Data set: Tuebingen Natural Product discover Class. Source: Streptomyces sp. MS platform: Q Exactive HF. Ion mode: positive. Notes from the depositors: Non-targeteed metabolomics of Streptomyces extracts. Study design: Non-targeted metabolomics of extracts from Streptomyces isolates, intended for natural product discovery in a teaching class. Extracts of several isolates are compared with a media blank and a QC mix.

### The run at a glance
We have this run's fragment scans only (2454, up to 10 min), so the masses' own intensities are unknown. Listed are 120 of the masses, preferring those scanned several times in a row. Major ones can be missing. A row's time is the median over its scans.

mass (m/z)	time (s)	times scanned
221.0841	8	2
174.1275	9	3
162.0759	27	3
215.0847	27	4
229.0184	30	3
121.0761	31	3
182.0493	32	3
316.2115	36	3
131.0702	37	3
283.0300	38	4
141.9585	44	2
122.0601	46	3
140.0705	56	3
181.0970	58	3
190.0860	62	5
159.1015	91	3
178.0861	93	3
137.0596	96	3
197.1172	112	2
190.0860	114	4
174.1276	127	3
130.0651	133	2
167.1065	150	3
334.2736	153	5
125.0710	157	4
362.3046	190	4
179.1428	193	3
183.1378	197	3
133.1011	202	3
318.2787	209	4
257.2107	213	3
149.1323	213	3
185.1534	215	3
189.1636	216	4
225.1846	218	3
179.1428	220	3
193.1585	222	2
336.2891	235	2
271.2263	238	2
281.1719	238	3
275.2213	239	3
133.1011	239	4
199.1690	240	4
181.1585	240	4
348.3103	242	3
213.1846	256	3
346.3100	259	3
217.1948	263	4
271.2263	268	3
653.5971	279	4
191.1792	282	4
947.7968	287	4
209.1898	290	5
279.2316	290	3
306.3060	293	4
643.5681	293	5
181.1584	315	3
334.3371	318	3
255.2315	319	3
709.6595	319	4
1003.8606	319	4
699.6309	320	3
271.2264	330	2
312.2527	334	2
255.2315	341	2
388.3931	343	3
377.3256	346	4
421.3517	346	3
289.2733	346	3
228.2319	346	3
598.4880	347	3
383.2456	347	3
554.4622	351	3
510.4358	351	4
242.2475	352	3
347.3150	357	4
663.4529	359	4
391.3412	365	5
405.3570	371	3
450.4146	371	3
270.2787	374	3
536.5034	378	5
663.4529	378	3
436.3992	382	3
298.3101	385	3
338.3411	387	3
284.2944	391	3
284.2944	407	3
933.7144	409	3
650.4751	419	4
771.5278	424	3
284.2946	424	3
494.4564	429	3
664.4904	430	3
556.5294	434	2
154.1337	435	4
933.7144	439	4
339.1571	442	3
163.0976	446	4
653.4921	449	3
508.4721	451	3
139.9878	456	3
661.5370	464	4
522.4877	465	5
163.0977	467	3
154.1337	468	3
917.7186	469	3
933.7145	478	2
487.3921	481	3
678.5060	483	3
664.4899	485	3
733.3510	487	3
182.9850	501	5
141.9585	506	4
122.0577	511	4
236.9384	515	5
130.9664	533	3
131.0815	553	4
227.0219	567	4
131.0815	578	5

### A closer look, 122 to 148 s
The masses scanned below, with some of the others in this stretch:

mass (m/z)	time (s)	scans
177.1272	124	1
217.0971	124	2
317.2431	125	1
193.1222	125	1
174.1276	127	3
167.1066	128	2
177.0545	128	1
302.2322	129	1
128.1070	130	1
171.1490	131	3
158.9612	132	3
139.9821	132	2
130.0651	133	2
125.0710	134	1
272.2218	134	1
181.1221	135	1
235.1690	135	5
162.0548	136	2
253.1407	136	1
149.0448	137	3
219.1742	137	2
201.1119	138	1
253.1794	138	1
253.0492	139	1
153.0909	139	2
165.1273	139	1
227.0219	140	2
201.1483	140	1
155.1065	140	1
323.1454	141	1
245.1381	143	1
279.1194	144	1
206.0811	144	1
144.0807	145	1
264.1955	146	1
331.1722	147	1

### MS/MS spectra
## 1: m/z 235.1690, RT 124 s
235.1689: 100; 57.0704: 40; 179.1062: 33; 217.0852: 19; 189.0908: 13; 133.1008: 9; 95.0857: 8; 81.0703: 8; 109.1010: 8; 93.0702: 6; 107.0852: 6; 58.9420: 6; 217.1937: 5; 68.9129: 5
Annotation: Ion C15H23O2+, likely [M+H]+ of C15H22O2; structure open. Estimated probability 0.87.
Chance of each structure for C15H22O2 [M+H]+: 3,5-Ditert-butyl-4-hydroxybenzaldehyde, CC(C)(C)c1cc(C=O)cc(C(C)(C)C)c1O 0.35; 3,5-Di-tert-butylsalicylaldehyde, CC(C)(C)c1cc(C=O)c(O)c(C(C)(C)C)c1 0.19; 3,5-Di-tert-butylbenzoic acid, CC(C)(C)c1cc(C(=O)O)cc(C(C)(C)C)c1 0.04; something else 0.42
Fragment ions: m/z 235.1689 C15H23O2+ precursor; m/z 179.1062 C11H15O2+; m/z 133.1008 C10H13+; m/z 109.1010 C8H13+; m/z 107.0852 C8H11+; m/z 95.0857 C7H11+; m/z 93.0702 C7H9+; m/z 81.0703 C6H9+; m/z 57.0704 C4H9+

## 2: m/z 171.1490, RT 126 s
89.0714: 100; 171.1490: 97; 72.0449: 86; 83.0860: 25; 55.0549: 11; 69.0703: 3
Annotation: Ion C9H19N2O+, likely [M+H]+ of C9H18N2O; structure open. Estimated probability 0.90.
Chance of each structure for C9H18N2O [M+H]+: 3-Cyclohexyl-1,1-dimethylurea, CN(C)C(=O)NC1CCCCC1 0.28; something else 0.72
Fragment ions: m/z 171.1490 C9H19N2O+ precursor; m/z 89.0714 C3H9N2O+; m/z 83.0860 C6H11+; m/z 72.0449 C3H6NO+; m/z 55.0549 C4H7+

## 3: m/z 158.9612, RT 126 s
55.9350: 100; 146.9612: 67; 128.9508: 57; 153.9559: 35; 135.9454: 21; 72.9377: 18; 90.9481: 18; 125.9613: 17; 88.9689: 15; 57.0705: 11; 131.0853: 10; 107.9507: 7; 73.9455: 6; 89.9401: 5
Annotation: Likely inorganic or metal-containing ion. Estimated probability 0.80.

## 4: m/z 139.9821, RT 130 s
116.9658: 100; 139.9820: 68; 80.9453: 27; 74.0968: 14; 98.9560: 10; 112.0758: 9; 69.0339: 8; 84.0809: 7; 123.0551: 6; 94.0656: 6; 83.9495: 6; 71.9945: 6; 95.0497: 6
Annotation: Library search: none. No formula scored well.

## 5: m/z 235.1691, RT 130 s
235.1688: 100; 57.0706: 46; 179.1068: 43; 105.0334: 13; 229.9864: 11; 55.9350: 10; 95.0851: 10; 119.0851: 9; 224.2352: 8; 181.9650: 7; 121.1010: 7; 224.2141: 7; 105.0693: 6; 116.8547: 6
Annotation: Ion C15H23O2+, likely [M+H]+ of C15H22O2; structure open. Estimated probability 0.83.
Chance of each structure for C15H22O2 [M+H]+: 3,5-Ditert-butyl-4-hydroxybenzaldehyde, CC(C)(C)c1cc(C=O)cc(C(C)(C)C)c1O 0.09; 3,5-Di-tert-butylsalicylaldehyde, CC(C)(C)c1cc(C=O)c(O)c(C(C)(C)C)c1 0.04; something else 0.87
Fragment ions: m/z 235.1688 C15H23O2+ precursor; m/z 179.1068 C11H15O2+; m/z 121.1010 C9H13+; m/z 119.0851 C9H11+; m/z 105.0693 C8H9+; m/z 105.0334 C7H5O+; m/z 95.0851 C7H11+; m/z 57.0706 C4H9+

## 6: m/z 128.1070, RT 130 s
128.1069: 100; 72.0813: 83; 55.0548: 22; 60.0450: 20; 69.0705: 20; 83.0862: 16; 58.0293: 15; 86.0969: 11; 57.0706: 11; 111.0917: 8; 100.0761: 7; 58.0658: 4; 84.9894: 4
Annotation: Ion formula C7H14NO+; adduct and structure open. Estimated probability 0.97.
Fragment ions: m/z 128.1069 C7H14NO+ precursor; m/z 100.0761 C5H10NO+; m/z 86.0969 C5H12N+; m/z 83.0862 C6H11+; m/z 72.0813 C4H10N+; m/z 69.0705 C5H9+; m/z 60.0450 C2H6NO+; m/z 58.0658 C3H8N+; m/z 58.0293 C2H4NO+; m/z 57.0706 C4H9+; m/z 55.0548 C4H7+

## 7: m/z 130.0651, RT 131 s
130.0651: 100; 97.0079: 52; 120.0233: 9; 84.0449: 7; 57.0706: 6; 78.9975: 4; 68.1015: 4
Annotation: Ion formula C9H8N+; adduct and structure open.

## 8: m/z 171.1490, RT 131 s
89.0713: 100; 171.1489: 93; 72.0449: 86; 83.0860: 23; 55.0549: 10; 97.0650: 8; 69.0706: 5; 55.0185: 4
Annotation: Ion C9H19N2O+, likely [M+H]+ of C9H18N2O; structure open. Estimated probability 0.89.
Chance of each structure for C9H18N2O [M+H]+: 3-Cyclohexyl-1,1-dimethylurea, CN(C)C(=O)NC1CCCCC1 0.28; something else 0.72
Fragment ions: m/z 171.1489 C9H19N2O+ precursor; m/z 97.0650 C6H9O+; m/z 89.0713 C3H9N2O+; m/z 83.0860 C6H11+; m/z 72.0449 C3H6NO+; m/z 69.0706 C5H9+; m/z 55.0549 C4H7+

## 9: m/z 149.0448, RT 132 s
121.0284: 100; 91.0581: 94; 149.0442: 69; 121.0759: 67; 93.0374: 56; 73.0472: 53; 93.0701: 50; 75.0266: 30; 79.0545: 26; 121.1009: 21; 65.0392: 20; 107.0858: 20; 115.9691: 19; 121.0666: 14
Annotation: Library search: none. No formula scored well. Small ions: 79.0545 C6H7+.

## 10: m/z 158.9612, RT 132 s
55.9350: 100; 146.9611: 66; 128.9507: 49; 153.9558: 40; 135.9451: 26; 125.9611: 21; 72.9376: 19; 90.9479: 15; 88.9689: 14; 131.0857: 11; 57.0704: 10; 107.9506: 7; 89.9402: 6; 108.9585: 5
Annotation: Likely inorganic or metal-containing ion. Estimated probability 0.80.

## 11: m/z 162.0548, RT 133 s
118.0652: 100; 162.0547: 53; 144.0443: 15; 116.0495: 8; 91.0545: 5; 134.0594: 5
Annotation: [M+H]+ of Indole-3-carboxylic acid (C9H7NO2); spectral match. O=C(O)c1c[nH]c2ccccc12. (Indoles and derivatives).
Fragment ions: m/z 162.0547 C9H8NO2+ precursor; m/z 144.0443 C9H6NO+; m/z 134.0594 C8H8NO+; m/z 118.0652 C8H8N+; m/z 116.0495 C8H6N+; m/z 91.0545 C7H7+

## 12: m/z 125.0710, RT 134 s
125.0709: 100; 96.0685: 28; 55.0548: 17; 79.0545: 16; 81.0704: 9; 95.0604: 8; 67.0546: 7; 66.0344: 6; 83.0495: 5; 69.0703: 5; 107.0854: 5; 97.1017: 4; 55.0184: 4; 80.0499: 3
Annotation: Ion formula C6H9N2O+; adduct and structure open. Estimated probability 0.96.
Fragment ions: m/z 125.0709 C6H9N2O+ precursor; m/z 95.0604 C5H7N2+; m/z 83.0495 C5H7O+; m/z 80.0499 C5H6N+; m/z 69.0703 C5H9+; m/z 67.0546 C5H7+; m/z 66.0344 C4H4N+; m/z 55.0548 C4H7+; m/z 55.0184 C3H3O+

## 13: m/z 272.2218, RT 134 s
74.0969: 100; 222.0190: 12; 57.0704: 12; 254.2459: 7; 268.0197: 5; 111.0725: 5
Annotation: Ion C15H30NO3+, likely [M+H]+ of C15H29NO3; structure open. Estimated probability 0.79.
Fragment ions: m/z 74.0969 C4H12N+; m/z 57.0704 C4H9+

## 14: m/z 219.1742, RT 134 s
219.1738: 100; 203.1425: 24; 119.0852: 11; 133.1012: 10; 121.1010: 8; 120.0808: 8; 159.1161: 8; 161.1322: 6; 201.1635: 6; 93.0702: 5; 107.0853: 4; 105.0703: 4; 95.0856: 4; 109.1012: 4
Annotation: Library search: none. No formula scored well. Neutral losses: H2O to 201.1635. Small ions: 133.1012 C10H13+, 121.1010 C9H13+, 109.1012 C8H13+, 107.0853 C8H11+, 105.0703 C8H9+, 95.0856 C7H11+, 93.0702 C7H9+.

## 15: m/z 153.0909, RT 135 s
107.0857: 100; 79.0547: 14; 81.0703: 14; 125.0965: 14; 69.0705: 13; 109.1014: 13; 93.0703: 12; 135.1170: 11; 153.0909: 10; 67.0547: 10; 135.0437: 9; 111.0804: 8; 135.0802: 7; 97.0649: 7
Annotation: Ion formula C9H13O2+; adduct and structure open. Estimated probability 1.00.
Fragment ions: m/z 153.0909 C9H13O2+ precursor; m/z 135.0802 C9H11O+; m/z 125.0965 C8H13O+; m/z 111.0804 C7H11O+; m/z 109.1014 C8H13+; m/z 107.0857 C8H11+; m/z 97.0649 C6H9O+; m/z 93.0703 C7H9+; m/z 81.0703 C6H9+; m/z 79.0547 C6H7+; m/z 69.0705 C5H9+; m/z 67.0547 C5H7+

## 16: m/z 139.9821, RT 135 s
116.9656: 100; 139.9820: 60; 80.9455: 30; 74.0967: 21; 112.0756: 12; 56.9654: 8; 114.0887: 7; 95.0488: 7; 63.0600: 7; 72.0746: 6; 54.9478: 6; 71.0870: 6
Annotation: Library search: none. No formula scored well.

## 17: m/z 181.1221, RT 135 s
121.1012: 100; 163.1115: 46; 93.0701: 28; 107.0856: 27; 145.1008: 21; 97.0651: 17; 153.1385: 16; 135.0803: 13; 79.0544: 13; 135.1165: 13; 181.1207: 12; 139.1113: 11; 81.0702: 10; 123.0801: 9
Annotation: Ion formula C11H17O2+; adduct and structure open. Estimated probability 1.00.
Fragment ions: m/z 181.1207 C11H17O2+ precursor; m/z 163.1115 C11H15O+; m/z 145.1008 C11H13+; m/z 139.1113 C9H15O+; m/z 135.1165 C10H15+; m/z 135.0803 C9H11O+; m/z 123.0801 C8H11O+; m/z 121.1012 C9H13+; m/z 107.0856 C8H11+; m/z 97.0651 C6H9O+; m/z 93.0701 C7H9+; m/z 81.0702 C6H9+; m/z 79.0544 C6H7+

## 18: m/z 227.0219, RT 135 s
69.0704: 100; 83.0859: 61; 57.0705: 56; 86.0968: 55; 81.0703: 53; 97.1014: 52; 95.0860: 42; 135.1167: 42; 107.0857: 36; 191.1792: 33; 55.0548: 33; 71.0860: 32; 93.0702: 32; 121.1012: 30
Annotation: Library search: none. No formula scored well. Small ions: 71.0860 C5H11+, 69.0704 C5H9+.

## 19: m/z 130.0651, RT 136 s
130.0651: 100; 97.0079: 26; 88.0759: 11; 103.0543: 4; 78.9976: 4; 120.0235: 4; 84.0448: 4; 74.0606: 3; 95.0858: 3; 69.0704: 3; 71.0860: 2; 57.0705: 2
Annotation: Ion formula C9H8N+; adduct and structure open.

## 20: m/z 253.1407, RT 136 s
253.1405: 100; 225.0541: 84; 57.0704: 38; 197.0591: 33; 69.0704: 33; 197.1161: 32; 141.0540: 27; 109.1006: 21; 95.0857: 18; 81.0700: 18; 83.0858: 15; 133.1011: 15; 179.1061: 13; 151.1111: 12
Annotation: Best ion formula, uncertain: C12H22NaO4+. This spectrum alone may not be enough to confirm it. Estimated probability 0.71.
Fragment ions: m/z 253.1405 C12H22NaO4+ precursor; m/z 197.1161 C9H18NaO3+; m/z 179.1061 C11H15O2+; m/z 151.1111 C10H15O+; m/z 141.0540 C7H9O3+; m/z 133.1011 C10H13+; m/z 109.1006 C8H13+; m/z 95.0857 C7H11+; m/z 83.0858 C6H11+; m/z 81.0700 C6H9+; m/z 69.0704 C5H9+; m/z 57.0704 C4H9+

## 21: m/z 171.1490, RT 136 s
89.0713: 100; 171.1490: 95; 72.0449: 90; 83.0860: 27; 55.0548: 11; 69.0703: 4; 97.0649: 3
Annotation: Ion C9H19N2O+, likely [M+H]+ of C9H18N2O; structure open. Estimated probability 0.90.
Chance of each structure for C9H18N2O [M+H]+: 3-Cyclohexyl-1,1-dimethylurea, CN(C)C(=O)NC1CCCCC1 0.28; something else 0.72
Fragment ions: m/z 171.1490 C9H19N2O+ precursor; m/z 89.0713 C3H9N2O+; m/z 83.0860 C6H11+; m/z 72.0449 C3H6NO+; m/z 69.0703 C5H9+; m/z 55.0548 C4H7+

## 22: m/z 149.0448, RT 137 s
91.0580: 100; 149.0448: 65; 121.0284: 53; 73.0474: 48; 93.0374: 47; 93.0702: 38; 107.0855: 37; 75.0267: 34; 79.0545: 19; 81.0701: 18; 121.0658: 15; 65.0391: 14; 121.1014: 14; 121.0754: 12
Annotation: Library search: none. No formula scored well. Small ions: 79.0545 C6H7+.

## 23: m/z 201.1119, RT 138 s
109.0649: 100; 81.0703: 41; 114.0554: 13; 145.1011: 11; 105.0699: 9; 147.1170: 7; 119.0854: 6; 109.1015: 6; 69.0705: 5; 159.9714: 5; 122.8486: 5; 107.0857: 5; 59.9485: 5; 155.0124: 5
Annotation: Ion formula C10H17O4+; adduct and structure open. Estimated probability 1.00.
Fragment ions: m/z 119.0854 C9H11+; m/z 109.1015 C8H13+; m/z 109.0649 C7H9O+; m/z 107.0857 C8H11+; m/z 105.0699 C8H9+; m/z 81.0703 C6H9+; m/z 69.0705 C5H9+

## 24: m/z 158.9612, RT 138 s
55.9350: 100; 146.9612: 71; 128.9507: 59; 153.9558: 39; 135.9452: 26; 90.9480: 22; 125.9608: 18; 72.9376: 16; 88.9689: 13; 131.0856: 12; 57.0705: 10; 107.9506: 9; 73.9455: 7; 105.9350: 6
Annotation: Likely inorganic or metal-containing ion. Estimated probability 0.80.

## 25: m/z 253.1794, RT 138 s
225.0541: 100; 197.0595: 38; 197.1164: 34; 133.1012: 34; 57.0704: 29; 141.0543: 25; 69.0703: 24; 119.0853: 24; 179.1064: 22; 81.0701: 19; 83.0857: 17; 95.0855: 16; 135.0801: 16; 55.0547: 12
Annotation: Best ion formula, uncertain: C15H25O3+. Estimated probability 0.86.
Chance of each structure for C15H24O3 [M+H]+: Uvidin A, CC1(C)CCCC2(C)C1C(=O)C1OC1(C)C2CO 0.14; something else 0.86
Fragment ions: m/z 179.1064 C11H15O2+; m/z 141.0543 C7H9O3+; m/z 135.0801 C9H11O+; m/z 133.1012 C10H13+; m/z 119.0853 C9H11+; m/z 95.0855 C7H11+; m/z 83.0857 C6H11+; m/z 81.0701 C6H9+; m/z 69.0703 C5H9+; m/z 57.0704 C4H9+; m/z 55.0547 C4H7+

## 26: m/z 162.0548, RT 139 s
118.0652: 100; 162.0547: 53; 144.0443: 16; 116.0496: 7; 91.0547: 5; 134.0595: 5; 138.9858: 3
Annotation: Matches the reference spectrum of Indole-3-carboxylic acid. Formula C9H7NO2, ion [M+H]+, structure O=C(O)c1c[nH]c2ccccc12. Class: Organoheterocyclic compounds > Indoles and derivatives.
Fragment ions: m/z 162.0547 C9H8NO2+ precursor; m/z 144.0443 C9H6NO+; m/z 134.0595 C8H8NO+; m/z 118.0652 C8H8N+; m/z 116.0496 C8H6N+; m/z 91.0547 C7H7+

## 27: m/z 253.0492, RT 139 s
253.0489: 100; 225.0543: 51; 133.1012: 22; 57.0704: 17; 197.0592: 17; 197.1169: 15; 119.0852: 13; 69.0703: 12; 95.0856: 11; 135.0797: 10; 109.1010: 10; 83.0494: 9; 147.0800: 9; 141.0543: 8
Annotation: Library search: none. No formula scored well. Neutral losses: CO to 225.0543. Small ions: 83.0494 C5H7O+, 69.0703 C5H9+, 57.0704 C4H9+.

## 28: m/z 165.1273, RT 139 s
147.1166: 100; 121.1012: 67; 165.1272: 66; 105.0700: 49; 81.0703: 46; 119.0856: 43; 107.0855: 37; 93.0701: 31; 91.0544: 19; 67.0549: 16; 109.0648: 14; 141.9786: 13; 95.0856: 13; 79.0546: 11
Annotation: Ion C11H17O+, likely [M+H]+ of C11H16O; structure open. Estimated probability 0.82.
Chance of each structure for C11H16O [M+H]+: bicyclo[5.3.1]undec-7-en-2-one, O=C1CCCCC2=CCCC1C2 0.10; something else 0.90
Fragment ions: m/z 165.1272 C11H17O+ precursor; m/z 147.1166 C11H15+; m/z 121.1012 C9H13+; m/z 119.0856 C9H11+; m/z 109.0648 C7H9O+; m/z 107.0855 C8H11+; m/z 105.0700 C8H9+; m/z 95.0856 C7H11+; m/z 93.0701 C7H9+; m/z 91.0544 C7H7+; m/z 81.0703 C6H9+; m/z 79.0546 C6H7+; m/z 67.0549 C5H7+

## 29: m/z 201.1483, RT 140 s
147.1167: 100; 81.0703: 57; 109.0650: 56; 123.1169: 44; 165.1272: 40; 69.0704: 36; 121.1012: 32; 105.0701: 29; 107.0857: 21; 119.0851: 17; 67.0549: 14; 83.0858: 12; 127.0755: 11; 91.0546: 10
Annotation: Ion formula C11H21O3+; adduct and structure open. Estimated probability 1.00.
Fragment ions: m/z 165.1272 C11H17O+; m/z 147.1167 C11H15+; m/z 127.0755 C7H11O2+; m/z 123.1169 C9H15+; m/z 121.1012 C9H13+; m/z 119.0851 C9H11+; m/z 109.0650 C7H9O+; m/z 107.0857 C8H11+; m/z 105.0701 C8H9+; m/z 91.0546 C7H7+; m/z 83.0858 C6H11+; m/z 81.0703 C6H9+; m/z 69.0704 C5H9+; m/z 67.0549 C5H7+

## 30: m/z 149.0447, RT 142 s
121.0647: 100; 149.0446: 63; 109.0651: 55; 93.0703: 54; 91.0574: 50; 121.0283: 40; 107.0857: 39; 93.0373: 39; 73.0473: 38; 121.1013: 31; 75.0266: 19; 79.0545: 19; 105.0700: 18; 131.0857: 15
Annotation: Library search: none. No formula scored well. Small ions: 79.0545 C6H7+.

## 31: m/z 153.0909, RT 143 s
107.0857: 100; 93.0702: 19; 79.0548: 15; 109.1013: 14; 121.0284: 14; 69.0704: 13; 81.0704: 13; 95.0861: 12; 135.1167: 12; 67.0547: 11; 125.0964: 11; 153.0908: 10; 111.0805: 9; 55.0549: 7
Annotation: Ion C9H13O2+, likely [M+H]+ of C9H12O2; structure open. Estimated probability 0.76.
Chance of each structure for C9H12O2 [M+H]+: 2-Propenyl 2,4-hexadienoate, C=CCOC(=O)C=CC=CC 0.07; [(2Z,4Z)-hepta-2,4,6-trienyl] acetate, C=CC=CC=CCOC(C)=O 0.04; something else 0.89
Fragment ions: m/z 153.0908 C9H13O2+ precursor; m/z 125.0964 C8H13O+; m/z 111.0805 C7H11O+; m/z 109.1013 C8H13+; m/z 107.0857 C8H11+; m/z 95.0861 C7H11+; m/z 93.0702 C7H9+; m/z 81.0704 C6H9+; m/z 79.0548 C6H7+; m/z 69.0704 C5H9+; m/z 67.0547 C5H7+; m/z 55.0549 C4H7+

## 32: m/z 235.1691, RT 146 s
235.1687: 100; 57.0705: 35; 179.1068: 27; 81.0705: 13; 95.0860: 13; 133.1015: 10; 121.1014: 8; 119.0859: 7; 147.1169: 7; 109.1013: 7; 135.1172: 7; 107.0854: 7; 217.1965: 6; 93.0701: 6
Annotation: Ion C15H23O2+, likely [M+H]+ of C15H22O2; structure open. Estimated probability 0.96.
Chance of each structure for C15H22O2 [M+H]+: 3,5-Ditert-butyl-4-hydroxybenzaldehyde, CC(C)(C)c1cc(C=O)cc(C(C)(C)C)c1O 0.18; 3,5-Di-tert-butylsalicylaldehyde, CC(C)(C)c1cc(C=O)c(O)c(C(C)(C)C)c1 0.13; 3,5-Di-tert-butylbenzoic acid, CC(C)(C)c1cc(C(=O)O)cc(C(C)(C)C)c1 0.04; something else 0.65
Fragment ions: m/z 235.1687 C15H23O2+ precursor; m/z 179.1068 C11H15O2+; m/z 147.1169 C11H15+; m/z 135.1172 C10H15+; m/z 133.1015 C10H13+; m/z 121.1014 C9H13+; m/z 119.0859 C9H11+; m/z 109.1013 C8H13+; m/z 107.0854 C8H11+; m/z 95.0860 C7H11+; m/z 93.0701 C7H9+; m/z 81.0705 C6H9+; m/z 57.0705 C4H9+

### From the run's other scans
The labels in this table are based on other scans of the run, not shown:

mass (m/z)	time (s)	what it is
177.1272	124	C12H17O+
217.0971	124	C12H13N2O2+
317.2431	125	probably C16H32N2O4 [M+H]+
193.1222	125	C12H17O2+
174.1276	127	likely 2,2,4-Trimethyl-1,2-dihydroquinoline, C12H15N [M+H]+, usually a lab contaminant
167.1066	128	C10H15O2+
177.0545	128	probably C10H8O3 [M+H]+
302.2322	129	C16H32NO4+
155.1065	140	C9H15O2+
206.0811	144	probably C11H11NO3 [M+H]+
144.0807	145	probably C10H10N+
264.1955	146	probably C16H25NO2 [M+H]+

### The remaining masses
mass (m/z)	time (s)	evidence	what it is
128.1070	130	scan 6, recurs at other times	C7H14NO+ (perhaps background, or a peak's tail)
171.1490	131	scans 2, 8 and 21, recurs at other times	probably C9H18N2O [M+H]+ (perhaps background, or a peak's tail)
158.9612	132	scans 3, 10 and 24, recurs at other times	probably an inorganic or metal-containing ion (perhaps background, or a peak's tail)
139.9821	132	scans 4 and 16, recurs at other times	not assigned (perhaps background, or a peak's tail)
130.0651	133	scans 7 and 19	probably C9H8N+
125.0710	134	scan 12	C6H9N2O+
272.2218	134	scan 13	probably C15H29NO3 [M+H]+
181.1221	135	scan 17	C11H17O2+
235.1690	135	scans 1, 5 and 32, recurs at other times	probably C15H22O2 [M+H]+ (perhaps background, or a peak's tail)
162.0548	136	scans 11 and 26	putatively Indole-3-carboxylic acid, C9H7NO2 [M+H]+
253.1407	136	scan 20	tentatively C12H22NaO4+
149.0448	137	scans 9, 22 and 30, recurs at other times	not assigned (perhaps background, or a peak's tail)
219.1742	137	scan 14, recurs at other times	not assigned (perhaps background, or a peak's tail)
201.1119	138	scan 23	C10H17O4+
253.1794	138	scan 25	tentatively C15H25O3+
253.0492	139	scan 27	not assigned
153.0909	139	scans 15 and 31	probably C9H12O2 [M+H]+
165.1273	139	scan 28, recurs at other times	probably C11H16O [M+H]+ (perhaps background, or a peak's tail)
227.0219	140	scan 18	not assigned
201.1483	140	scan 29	C11H21O3+
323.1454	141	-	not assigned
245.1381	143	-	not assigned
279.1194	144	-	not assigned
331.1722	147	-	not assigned